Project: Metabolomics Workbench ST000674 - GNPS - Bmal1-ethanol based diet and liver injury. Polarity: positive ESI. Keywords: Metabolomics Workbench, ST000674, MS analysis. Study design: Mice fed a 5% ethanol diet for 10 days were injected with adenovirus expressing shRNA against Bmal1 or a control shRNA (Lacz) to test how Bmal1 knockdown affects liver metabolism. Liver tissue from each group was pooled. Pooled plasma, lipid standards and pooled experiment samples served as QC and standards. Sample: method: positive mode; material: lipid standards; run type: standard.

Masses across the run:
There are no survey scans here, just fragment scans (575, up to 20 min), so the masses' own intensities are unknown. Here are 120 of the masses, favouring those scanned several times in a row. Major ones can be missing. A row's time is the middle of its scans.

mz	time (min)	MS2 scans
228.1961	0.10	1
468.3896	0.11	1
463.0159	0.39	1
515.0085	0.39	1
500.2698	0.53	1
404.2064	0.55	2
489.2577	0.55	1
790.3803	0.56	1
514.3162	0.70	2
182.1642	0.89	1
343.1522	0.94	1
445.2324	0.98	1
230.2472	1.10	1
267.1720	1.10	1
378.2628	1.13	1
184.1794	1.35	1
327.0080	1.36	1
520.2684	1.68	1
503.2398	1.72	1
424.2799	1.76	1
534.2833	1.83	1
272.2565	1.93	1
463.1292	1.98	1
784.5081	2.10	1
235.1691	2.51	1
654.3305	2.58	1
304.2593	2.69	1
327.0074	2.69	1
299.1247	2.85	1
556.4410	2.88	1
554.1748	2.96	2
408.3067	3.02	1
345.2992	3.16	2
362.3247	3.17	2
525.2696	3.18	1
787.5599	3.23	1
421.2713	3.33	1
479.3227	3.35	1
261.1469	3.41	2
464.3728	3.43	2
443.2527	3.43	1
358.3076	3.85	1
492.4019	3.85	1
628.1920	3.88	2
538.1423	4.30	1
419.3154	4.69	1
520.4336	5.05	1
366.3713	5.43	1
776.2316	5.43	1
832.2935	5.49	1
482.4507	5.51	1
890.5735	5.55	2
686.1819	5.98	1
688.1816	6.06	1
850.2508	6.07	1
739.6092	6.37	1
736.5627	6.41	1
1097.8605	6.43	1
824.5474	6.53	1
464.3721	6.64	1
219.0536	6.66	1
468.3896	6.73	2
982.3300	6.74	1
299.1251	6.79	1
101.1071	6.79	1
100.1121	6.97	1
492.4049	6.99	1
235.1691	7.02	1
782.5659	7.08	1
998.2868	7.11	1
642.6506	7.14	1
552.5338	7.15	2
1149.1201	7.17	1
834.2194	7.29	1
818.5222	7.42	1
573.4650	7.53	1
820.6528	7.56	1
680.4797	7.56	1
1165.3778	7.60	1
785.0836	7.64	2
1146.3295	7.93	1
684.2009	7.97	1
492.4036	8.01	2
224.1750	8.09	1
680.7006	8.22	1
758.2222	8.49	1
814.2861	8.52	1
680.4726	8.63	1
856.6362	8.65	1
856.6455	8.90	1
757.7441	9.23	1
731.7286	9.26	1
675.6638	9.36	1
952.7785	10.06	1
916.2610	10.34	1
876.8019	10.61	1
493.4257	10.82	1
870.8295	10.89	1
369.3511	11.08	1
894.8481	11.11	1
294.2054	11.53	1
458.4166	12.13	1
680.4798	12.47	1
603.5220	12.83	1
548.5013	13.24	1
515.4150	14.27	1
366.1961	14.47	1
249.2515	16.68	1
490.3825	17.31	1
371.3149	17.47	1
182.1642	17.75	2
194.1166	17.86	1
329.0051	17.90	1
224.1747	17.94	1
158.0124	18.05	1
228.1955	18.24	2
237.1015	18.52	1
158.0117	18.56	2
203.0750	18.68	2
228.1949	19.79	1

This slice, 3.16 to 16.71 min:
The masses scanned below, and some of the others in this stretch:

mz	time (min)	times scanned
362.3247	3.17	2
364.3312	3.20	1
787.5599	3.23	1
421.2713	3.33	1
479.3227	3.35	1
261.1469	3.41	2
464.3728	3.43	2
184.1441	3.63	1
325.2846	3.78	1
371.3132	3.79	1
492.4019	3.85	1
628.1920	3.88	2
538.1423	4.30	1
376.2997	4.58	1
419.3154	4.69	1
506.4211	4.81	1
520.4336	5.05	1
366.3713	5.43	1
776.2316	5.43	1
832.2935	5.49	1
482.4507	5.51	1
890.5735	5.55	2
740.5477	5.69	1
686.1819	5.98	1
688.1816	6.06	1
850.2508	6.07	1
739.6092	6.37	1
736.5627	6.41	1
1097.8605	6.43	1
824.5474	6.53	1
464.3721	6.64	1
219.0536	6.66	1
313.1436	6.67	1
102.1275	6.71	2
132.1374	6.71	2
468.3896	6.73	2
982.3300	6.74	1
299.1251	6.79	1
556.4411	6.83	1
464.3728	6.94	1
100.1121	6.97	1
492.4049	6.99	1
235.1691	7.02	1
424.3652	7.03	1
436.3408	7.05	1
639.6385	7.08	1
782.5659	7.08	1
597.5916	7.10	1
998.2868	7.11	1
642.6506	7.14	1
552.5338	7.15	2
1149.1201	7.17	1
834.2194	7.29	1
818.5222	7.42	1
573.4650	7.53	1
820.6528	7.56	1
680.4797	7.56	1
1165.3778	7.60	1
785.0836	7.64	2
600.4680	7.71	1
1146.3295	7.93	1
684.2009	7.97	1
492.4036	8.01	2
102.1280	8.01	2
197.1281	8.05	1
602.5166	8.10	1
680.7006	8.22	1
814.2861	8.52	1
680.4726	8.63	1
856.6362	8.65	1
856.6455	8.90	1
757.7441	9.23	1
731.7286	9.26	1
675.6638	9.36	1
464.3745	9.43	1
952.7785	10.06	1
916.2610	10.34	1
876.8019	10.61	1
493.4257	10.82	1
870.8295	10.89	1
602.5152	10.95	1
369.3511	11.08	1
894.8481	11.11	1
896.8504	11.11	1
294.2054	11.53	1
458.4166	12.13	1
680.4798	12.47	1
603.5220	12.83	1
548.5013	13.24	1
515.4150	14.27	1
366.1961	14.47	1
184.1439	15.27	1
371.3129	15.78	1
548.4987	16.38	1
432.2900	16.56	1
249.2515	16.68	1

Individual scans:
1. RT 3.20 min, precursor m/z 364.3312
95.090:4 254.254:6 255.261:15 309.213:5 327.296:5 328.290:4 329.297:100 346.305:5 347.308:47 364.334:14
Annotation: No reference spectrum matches. Ranked ion formulas (unconfirmed): C22H42N3O+ 0.95. If right, neutral C22H41N3O, [M+H]+. Under C22H42N3O+: assigned product ions: 347.308 C22H39N2O+, 329.297 C22H37N2+. Precursor loses H2O + NH3 to 329.297.

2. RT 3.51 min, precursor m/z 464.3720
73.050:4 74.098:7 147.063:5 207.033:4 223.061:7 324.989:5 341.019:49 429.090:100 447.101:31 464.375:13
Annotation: Reads as siloxane background ion.

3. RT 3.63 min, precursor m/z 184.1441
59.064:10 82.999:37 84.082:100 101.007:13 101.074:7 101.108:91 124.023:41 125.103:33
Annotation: Best ion formula, uncertain: C9H18N3O+. This ion alone may not settle the call.
Peak assignments:
- 84.082: C5H10N+
- 101.108: C5H13N2+ (C4H5NO lost)

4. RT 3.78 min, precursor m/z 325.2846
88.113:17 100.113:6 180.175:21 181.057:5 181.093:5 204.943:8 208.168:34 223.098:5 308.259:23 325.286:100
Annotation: The ion is C19H37N2O2+. This scan alone may not settle the call.
Peak assignments:
- 88.113: C5H14N+
- 100.113: C6H14N+
- 180.175: C12H22N+
- 208.168: C13H22NO+
- 308.259: C19H34NO2+ (NH3 lost)
- 325.286: C19H37N2O2+ precursor

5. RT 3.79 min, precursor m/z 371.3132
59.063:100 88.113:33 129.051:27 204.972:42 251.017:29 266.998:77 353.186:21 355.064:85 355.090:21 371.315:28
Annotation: The ion is C22H43O4+. This scan alone may not settle the call.

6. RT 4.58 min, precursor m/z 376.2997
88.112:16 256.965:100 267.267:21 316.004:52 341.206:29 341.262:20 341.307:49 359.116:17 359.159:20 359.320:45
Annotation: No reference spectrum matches. No formula scored well. Precursor loses H2O + NH3 to 341.262. Small ions: 88.112 C5H14N+.

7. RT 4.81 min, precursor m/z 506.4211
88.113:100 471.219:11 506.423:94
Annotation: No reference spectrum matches. Ranked ion formulas (unconfirmed): C31H56NO4+ 0.57. If right, neutral C31H55NO4, [M+H]+. Small ions: 88.113 C5H14N+.

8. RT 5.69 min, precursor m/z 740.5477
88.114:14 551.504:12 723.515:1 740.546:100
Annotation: Best ion formula, uncertain: C38H79NO10P+.
Peak assignments:
- 551.504: C35H67O4+
- 723.515: C38H76O10P+ (NH3 lost)
- 740.546: C38H79NO10P+ precursor

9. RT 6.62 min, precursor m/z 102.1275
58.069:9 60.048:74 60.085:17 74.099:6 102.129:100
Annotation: Best ion formula, uncertain: C6H16N+.

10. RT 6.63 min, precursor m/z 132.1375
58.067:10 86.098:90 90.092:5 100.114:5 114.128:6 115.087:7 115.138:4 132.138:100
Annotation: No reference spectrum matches. No formula scored well. Small ions: 114.128 C7H16N+, 90.092 C4H12NO+.

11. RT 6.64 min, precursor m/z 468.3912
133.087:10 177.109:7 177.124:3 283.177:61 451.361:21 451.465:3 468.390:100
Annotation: [M+NH4]+ of C24H50O7; a weak lead is Hexaethylene glycol monododecyl ether, CCCCCCCCCCCCOCCOCCOCCOCCOCCOCCO or something close to it. Likely class: Organooxygen compounds.
Chance of each structure for C24H50O7 [M+NH4]+:
- Hexaethylene glycol monododecyl ether, CCCCCCCCCCCCOCCOCCOCCOCCOCCOCCO 0.27
- CCCCCCCCCCC(C)OCCOCCOCCOCCOCCOCCO (in silico) 0.04
- CCCCCCCC(CCCC)OCCOCCOCCOCCOCCOCCO 0.03
- something else 0.66
Peak assignments:
- 283.177: C12H27O7+
- 451.361: C24H51O7+ (NH3 lost)
- 468.390: C24H54NO7+ precursor

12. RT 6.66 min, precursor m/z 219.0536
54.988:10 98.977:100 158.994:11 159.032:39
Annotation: Reads as metal adduct ion.

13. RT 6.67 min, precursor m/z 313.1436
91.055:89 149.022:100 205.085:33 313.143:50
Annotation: [M+H]+ of C19H20O4; probably Benzyl butyl phthalate, CCCCOC(=O)c1ccccc1C(=O)OCc1ccccc1 or a near isomer. Likely class: Benzene and substituted derivatives.
Chance of each structure for C19H20O4 [M+H]+:
- Benzyl butyl phthalate, CCCCOC(=O)c1ccccc1C(=O)OCc1ccccc1 0.45
- something else 0.55
Peak assignments:
- 91.055: C7H7+
- 149.022: C8H5O3+
- 205.085: C12H13O3+
- 313.143: C19H21O4+ precursor

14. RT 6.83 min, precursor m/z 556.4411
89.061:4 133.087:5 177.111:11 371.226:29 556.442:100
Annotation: [M+NH4]+ of C28H58O9; a weak lead is Octaethylene glycol monododecyl ether, CCCCCCCCCCCCOCCOCCOCCOCCOCCOCCOCCOCCO or something close to it. Likely class: Organooxygen compounds.
Chance of each structure for C28H58O9 [M+NH4]+:
- Octaethylene glycol monododecyl ether, CCCCCCCCCCCCOCCOCCOCCOCCOCCOCCOCCOCCO 0.41
- something else 0.59
Peak assignments:
- 133.087: C6H13O3+
- 177.111: C8H17O4+
- 371.226: C16H35O9+
- 556.442: C28H62NO9+ precursor

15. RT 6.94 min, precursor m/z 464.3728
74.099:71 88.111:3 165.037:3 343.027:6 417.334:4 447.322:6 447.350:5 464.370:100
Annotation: Best ion formula, uncertain: C28H50NO4+. This scan alone may not settle the call.

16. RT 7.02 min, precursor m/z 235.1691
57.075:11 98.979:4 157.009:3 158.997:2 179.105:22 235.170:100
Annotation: Best ion formula, uncertain: C15H23O2+. This scan alone may not settle the call.

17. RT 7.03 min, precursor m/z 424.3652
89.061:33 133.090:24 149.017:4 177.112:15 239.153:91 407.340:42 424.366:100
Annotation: The ion is C22H50NO6+. Likely class: Organooxygen compounds.
Peak assignments:
- 407.340: C22H47O6+ (NH3 lost)
- 424.366: C22H50NO6+ precursor

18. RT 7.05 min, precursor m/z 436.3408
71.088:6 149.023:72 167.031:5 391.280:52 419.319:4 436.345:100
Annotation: Best ion formula, uncertain: C26H46NO4+. Likely class: Benzene and substituted derivatives.
Chance of each structure for C26H42O4 [M+NH4]+:
- Dinonyl phthalate, CCCCCCCCCOC(=O)c1ccccc1C(=O)OCCCCCCCCC 0.25
- Octyl decyl phthalate, CCCCCCCCCCOC(=O)c1ccccc1C(=O)OCCCCCCCC 0.07
- 2-(2-methylheptadecan-4-yloxycarbonyl)benzoic acid, CCCCCCCCCCCCCC(CC(C)C)OC(=O)c1ccccc1C(=O)O 0.04
- 2-octadecoxycarbonylbenzoic acid, CCCCCCCCCCCCCCCCCCOC(=O)c1ccccc1C(=O)O 0.04
- 2-(16-methylheptadecan-5-yloxycarbonyl)benzoic acid, CCCCC(CCCCCCCCCCC(C)C)OC(=O)c1ccccc1C(=O)O 0.03
- something else 0.57
Peak assignments:
- 149.023: C8H5O3+
- 419.319: C26H43O4+ (NH3 lost)
- 436.345: C26H46NO4+ precursor

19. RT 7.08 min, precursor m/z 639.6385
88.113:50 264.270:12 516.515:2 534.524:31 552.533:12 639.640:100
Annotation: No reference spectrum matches. Ranked ion formulas (unconfirmed): C40H83N2O3+ 0.40. Small ions: 88.113 C5H14N+.

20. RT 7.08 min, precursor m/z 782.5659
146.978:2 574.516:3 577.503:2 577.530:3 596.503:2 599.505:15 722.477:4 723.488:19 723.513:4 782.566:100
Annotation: Best ion formula, uncertain: C42H82NNaO8P+.

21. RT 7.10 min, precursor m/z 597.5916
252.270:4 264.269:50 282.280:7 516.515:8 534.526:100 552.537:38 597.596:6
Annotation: Likely the lipid Cer 37:1;O2 (C37H73NO3, [M+NH4]+).
Peak assignments:
- 252.270: C17H34N+
- 264.269: C18H34N+
- 282.280: C18H36NO+
- 516.515: C35H66NO+
- 534.526: C35H68NO2+
- 552.537: C35H70NO3+ (C2H7N lost)
- 597.596: C37H77N2O3+ precursor

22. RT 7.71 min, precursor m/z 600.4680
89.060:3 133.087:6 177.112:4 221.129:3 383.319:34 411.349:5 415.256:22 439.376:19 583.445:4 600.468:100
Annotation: The ion is C30H66NO10+. Likely class: Organooxygen compounds.
Peak assignments:
- 89.060: C4H9O2+
- 133.087: C6H13O3+
- 177.112: C8H17O4+
- 415.256: C18H39O10+
- 439.376: C27H51O4+
- 583.445: C30H63O10+ (NH3 lost)
- 600.468: C30H66NO10+ precursor

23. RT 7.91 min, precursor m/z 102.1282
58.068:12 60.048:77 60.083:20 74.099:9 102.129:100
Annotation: Best ion formula, uncertain: C6H16N+. Some main peaks are unassigned, so the spectrum may be mixed.

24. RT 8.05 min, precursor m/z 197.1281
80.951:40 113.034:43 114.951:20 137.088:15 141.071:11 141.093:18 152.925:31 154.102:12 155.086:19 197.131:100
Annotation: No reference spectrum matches. No formula scored well. Small ions: 113.034 C4H5N2O2+.

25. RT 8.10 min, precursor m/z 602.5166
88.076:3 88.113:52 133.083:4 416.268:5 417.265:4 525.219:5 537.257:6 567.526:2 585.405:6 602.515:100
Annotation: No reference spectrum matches. No formula scored well. Small ions: 88.113 C5H14N+, 88.076 C4H10NO+.

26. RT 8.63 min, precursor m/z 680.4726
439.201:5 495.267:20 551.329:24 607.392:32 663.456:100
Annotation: [M+NH4]+ of C42H63O4P; probably Tris(2,4-di-tert-butylphenyl)phosphate, CC(C)(C)c1ccc(OP(=O)(Oc2ccc(C(C)(C)C)cc2C(C)(C)C)Oc2ccc(C(C)(C)C)cc2C(C)(C)C)c(C(C)(C)C)c1 or a near isomer. Likely class: Organic phosphoric acids and derivatives.
Chance of each structure for C42H63O4P [M+NH4]+:
- Tris(2,4-di-tert-butylphenyl)phosphate, CC(C)(C)c1ccc(OP(=O)(Oc2ccc(C(C)(C)C)cc2C(C)(C)C)Oc2ccc(C(C)(C)C)cc2C(C)(C)C)c(C(C)(C)C)c1 0.36
- tris(3,5-ditert-butylphenyl) phosphate, CC(C)(C)c1cc(OP(=O)(Oc2cc(C(C)(C)C)cc(C(C)(C)C)c2)Oc2cc(C(C)(C)C)cc(C(C)(C)C)c2)cc(C(C)(C)C)c1 0.04
- something else 0.60
Peak assignments:
- 439.201: C26H32O4P+
- 495.267: C30H40O4P+
- 551.329: C34H48O4P+
- 607.392: C38H56O4P+ (C4H11N lost)
- 663.456: C42H64O4P+ (NH3 lost)

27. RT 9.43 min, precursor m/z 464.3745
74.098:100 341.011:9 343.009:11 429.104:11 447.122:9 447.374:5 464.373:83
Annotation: Best ion formula, uncertain: C28H50NO4+. This scan alone may not settle the call.

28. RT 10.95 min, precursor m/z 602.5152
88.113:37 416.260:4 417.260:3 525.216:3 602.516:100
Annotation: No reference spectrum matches. Ranked ion formulas (unconfirmed): C38H68NO4+ 0.31. Small ions: 88.113 C5H14N+.

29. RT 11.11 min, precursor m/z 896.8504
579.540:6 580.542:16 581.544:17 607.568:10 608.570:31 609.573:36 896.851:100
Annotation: Best ion formula, uncertain: C56H112NO6+. The selected precursor is its M+2 isotope peak.

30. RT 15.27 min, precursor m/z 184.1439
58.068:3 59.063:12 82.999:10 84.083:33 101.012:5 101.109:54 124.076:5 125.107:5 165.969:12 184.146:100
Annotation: Best ion formula, uncertain: C9H18N3O+. The call may need more than this one scan.

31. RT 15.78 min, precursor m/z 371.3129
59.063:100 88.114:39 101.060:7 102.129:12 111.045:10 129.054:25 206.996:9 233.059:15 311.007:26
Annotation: Best ion formula, uncertain: C22H43O4+. The call may need more than this one scan.

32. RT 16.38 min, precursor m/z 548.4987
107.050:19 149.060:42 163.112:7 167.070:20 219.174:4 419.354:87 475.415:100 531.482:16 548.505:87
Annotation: [M+NH4]+ of C35H62O3; probably Irganox 1076, CCCCCCCCCCCCCCCCCCOC(=O)CCc1cc(C(C)(C)C)c(O)c(C(C)(C)C)c1 or a near isomer. Likely class: Fatty Acyls.
Chance of each structure for C35H62O3 [M+NH4]+:
- Irganox 1076, CCCCCCCCCCCCCCCCCCOC(=O)CCc1cc(C(C)(C)C)c(O)c(C(C)(C)C)c1 0.39
- octadecyl 3-(2,3-ditert-butyl-4-hydroxyphenyl)propanoate, CCCCCCCCCCCCCCCCCCOC(=O)CCc1ccc(O)c(C(C)(C)C)c1C(C)(C)C 0.03
- something else 0.58
Peak assignments:
- 107.050: C7H7O+
- 149.060: C9H9O2+
- 163.112: C11H15O+
- 167.070: C9H11O3+
- 219.174: C15H23O+
- 419.354: C27H47O3+
- 475.415: C31H55O3+ (C4H11N lost)
- 531.482: C35H63O3+ (NH3 lost)
- 548.505: C35H66NO3+ precursor

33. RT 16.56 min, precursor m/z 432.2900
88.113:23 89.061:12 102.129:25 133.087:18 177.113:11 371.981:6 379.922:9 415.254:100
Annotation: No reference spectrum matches. No formula scored well. Small ions: 102.129 C6H16N+, 89.061 C4H9O2+, 88.113 C5H14N+.

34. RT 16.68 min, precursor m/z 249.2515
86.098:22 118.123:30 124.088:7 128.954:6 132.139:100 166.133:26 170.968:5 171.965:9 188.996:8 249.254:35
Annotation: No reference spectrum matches. No formula scored well.

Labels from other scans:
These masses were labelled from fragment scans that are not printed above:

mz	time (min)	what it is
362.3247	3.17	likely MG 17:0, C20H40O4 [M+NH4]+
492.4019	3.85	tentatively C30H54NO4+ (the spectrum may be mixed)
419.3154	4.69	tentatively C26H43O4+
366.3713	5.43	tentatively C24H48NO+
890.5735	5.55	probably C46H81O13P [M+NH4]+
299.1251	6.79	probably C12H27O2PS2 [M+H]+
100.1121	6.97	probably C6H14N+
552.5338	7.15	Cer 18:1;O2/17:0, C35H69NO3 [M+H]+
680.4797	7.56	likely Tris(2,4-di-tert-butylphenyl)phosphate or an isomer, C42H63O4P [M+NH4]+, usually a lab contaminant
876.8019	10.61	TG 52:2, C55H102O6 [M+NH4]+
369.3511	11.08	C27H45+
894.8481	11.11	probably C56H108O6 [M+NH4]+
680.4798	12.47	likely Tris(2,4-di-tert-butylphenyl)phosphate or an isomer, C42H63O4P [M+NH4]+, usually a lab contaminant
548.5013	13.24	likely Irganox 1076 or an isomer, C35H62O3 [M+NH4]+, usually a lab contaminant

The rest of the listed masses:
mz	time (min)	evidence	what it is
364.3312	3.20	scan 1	unknown
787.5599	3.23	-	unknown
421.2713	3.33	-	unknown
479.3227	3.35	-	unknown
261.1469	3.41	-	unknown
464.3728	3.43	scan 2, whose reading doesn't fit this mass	unknown
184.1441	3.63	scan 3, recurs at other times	tentatively C9H18N3O+ (perhaps background, or a peak's tail)
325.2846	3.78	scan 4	probably C19H37N2O2+
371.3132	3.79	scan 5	probably C22H43O4+
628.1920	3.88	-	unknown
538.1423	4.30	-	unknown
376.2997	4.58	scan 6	unknown
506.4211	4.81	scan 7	unknown
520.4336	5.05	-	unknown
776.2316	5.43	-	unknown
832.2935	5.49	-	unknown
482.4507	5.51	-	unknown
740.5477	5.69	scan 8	tentatively C38H79NO10P+
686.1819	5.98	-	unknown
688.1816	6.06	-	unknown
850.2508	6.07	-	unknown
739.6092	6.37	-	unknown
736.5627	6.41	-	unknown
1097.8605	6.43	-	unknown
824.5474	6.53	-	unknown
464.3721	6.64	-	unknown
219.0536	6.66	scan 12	probably a metal adduct ion
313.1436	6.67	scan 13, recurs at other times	likely Benzyl butyl phthalate or an isomer, C19H20O4 [M+H]+, usually a lab contaminant (perhaps background, or a peak's tail)
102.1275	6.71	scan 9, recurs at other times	tentatively C6H16N+ (perhaps background, or a peak's tail)
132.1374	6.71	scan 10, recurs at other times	unknown (perhaps background, or a peak's tail)
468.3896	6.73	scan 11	tentatively Hexaethylene glycol monododecyl ether or an isomer, C24H50O7 [M+NH4]+, usually a lab contaminant
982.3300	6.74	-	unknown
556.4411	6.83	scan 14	tentatively Octaethylene glycol monododecyl ether or an isomer, C28H58O9 [M+NH4]+, usually a lab contaminant
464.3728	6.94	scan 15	tentatively C28H50NO4+
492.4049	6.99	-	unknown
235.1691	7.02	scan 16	tentatively C15H23O2+
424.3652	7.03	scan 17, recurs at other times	C22H50NO6+ (perhaps background, or a peak's tail)
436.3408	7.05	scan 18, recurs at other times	tentatively C26H46NO4+ (perhaps background, or a peak's tail)
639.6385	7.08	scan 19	unknown
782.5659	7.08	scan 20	tentatively C42H82NNaO8P+
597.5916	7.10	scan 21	likely Cer 37:1;O2, C37H73NO3 [M+NH4]+
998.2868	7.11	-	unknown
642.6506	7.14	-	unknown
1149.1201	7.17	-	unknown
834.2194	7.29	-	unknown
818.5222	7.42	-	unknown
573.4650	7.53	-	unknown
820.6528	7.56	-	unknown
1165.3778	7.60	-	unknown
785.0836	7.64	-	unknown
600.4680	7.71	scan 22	C30H66NO10+
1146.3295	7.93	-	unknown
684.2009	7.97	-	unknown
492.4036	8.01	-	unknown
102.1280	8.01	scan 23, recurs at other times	tentatively C6H16N+ (the spectrum may be mixed) (perhaps background, or a peak's tail)
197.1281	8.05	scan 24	unknown
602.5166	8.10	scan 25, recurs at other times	unknown (perhaps background, or a peak's tail)
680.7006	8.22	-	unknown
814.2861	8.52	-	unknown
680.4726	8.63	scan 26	likely Tris(2,4-di-tert-butylphenyl)phosphate or an isomer, C42H63O4P [M+NH4]+, usually a lab contaminant
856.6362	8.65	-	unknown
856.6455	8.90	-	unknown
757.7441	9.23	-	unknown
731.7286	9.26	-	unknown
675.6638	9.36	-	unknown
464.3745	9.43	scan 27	tentatively C28H50NO4+
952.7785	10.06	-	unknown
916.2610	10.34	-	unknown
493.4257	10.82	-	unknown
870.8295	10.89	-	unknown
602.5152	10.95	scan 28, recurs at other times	unknown (perhaps background, or a peak's tail)
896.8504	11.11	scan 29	perhaps an isotope peak of C56H112NO6+
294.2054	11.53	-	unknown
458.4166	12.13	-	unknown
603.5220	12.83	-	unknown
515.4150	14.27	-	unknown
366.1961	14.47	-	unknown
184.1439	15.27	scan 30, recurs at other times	tentatively C9H18N3O+ (perhaps background, or a peak's tail)
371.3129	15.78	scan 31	tentatively C22H43O4+
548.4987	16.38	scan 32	likely Irganox 1076 or an isomer, C35H62O3 [M+NH4]+, usually a lab contaminant
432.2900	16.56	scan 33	unknown
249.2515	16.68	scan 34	unknown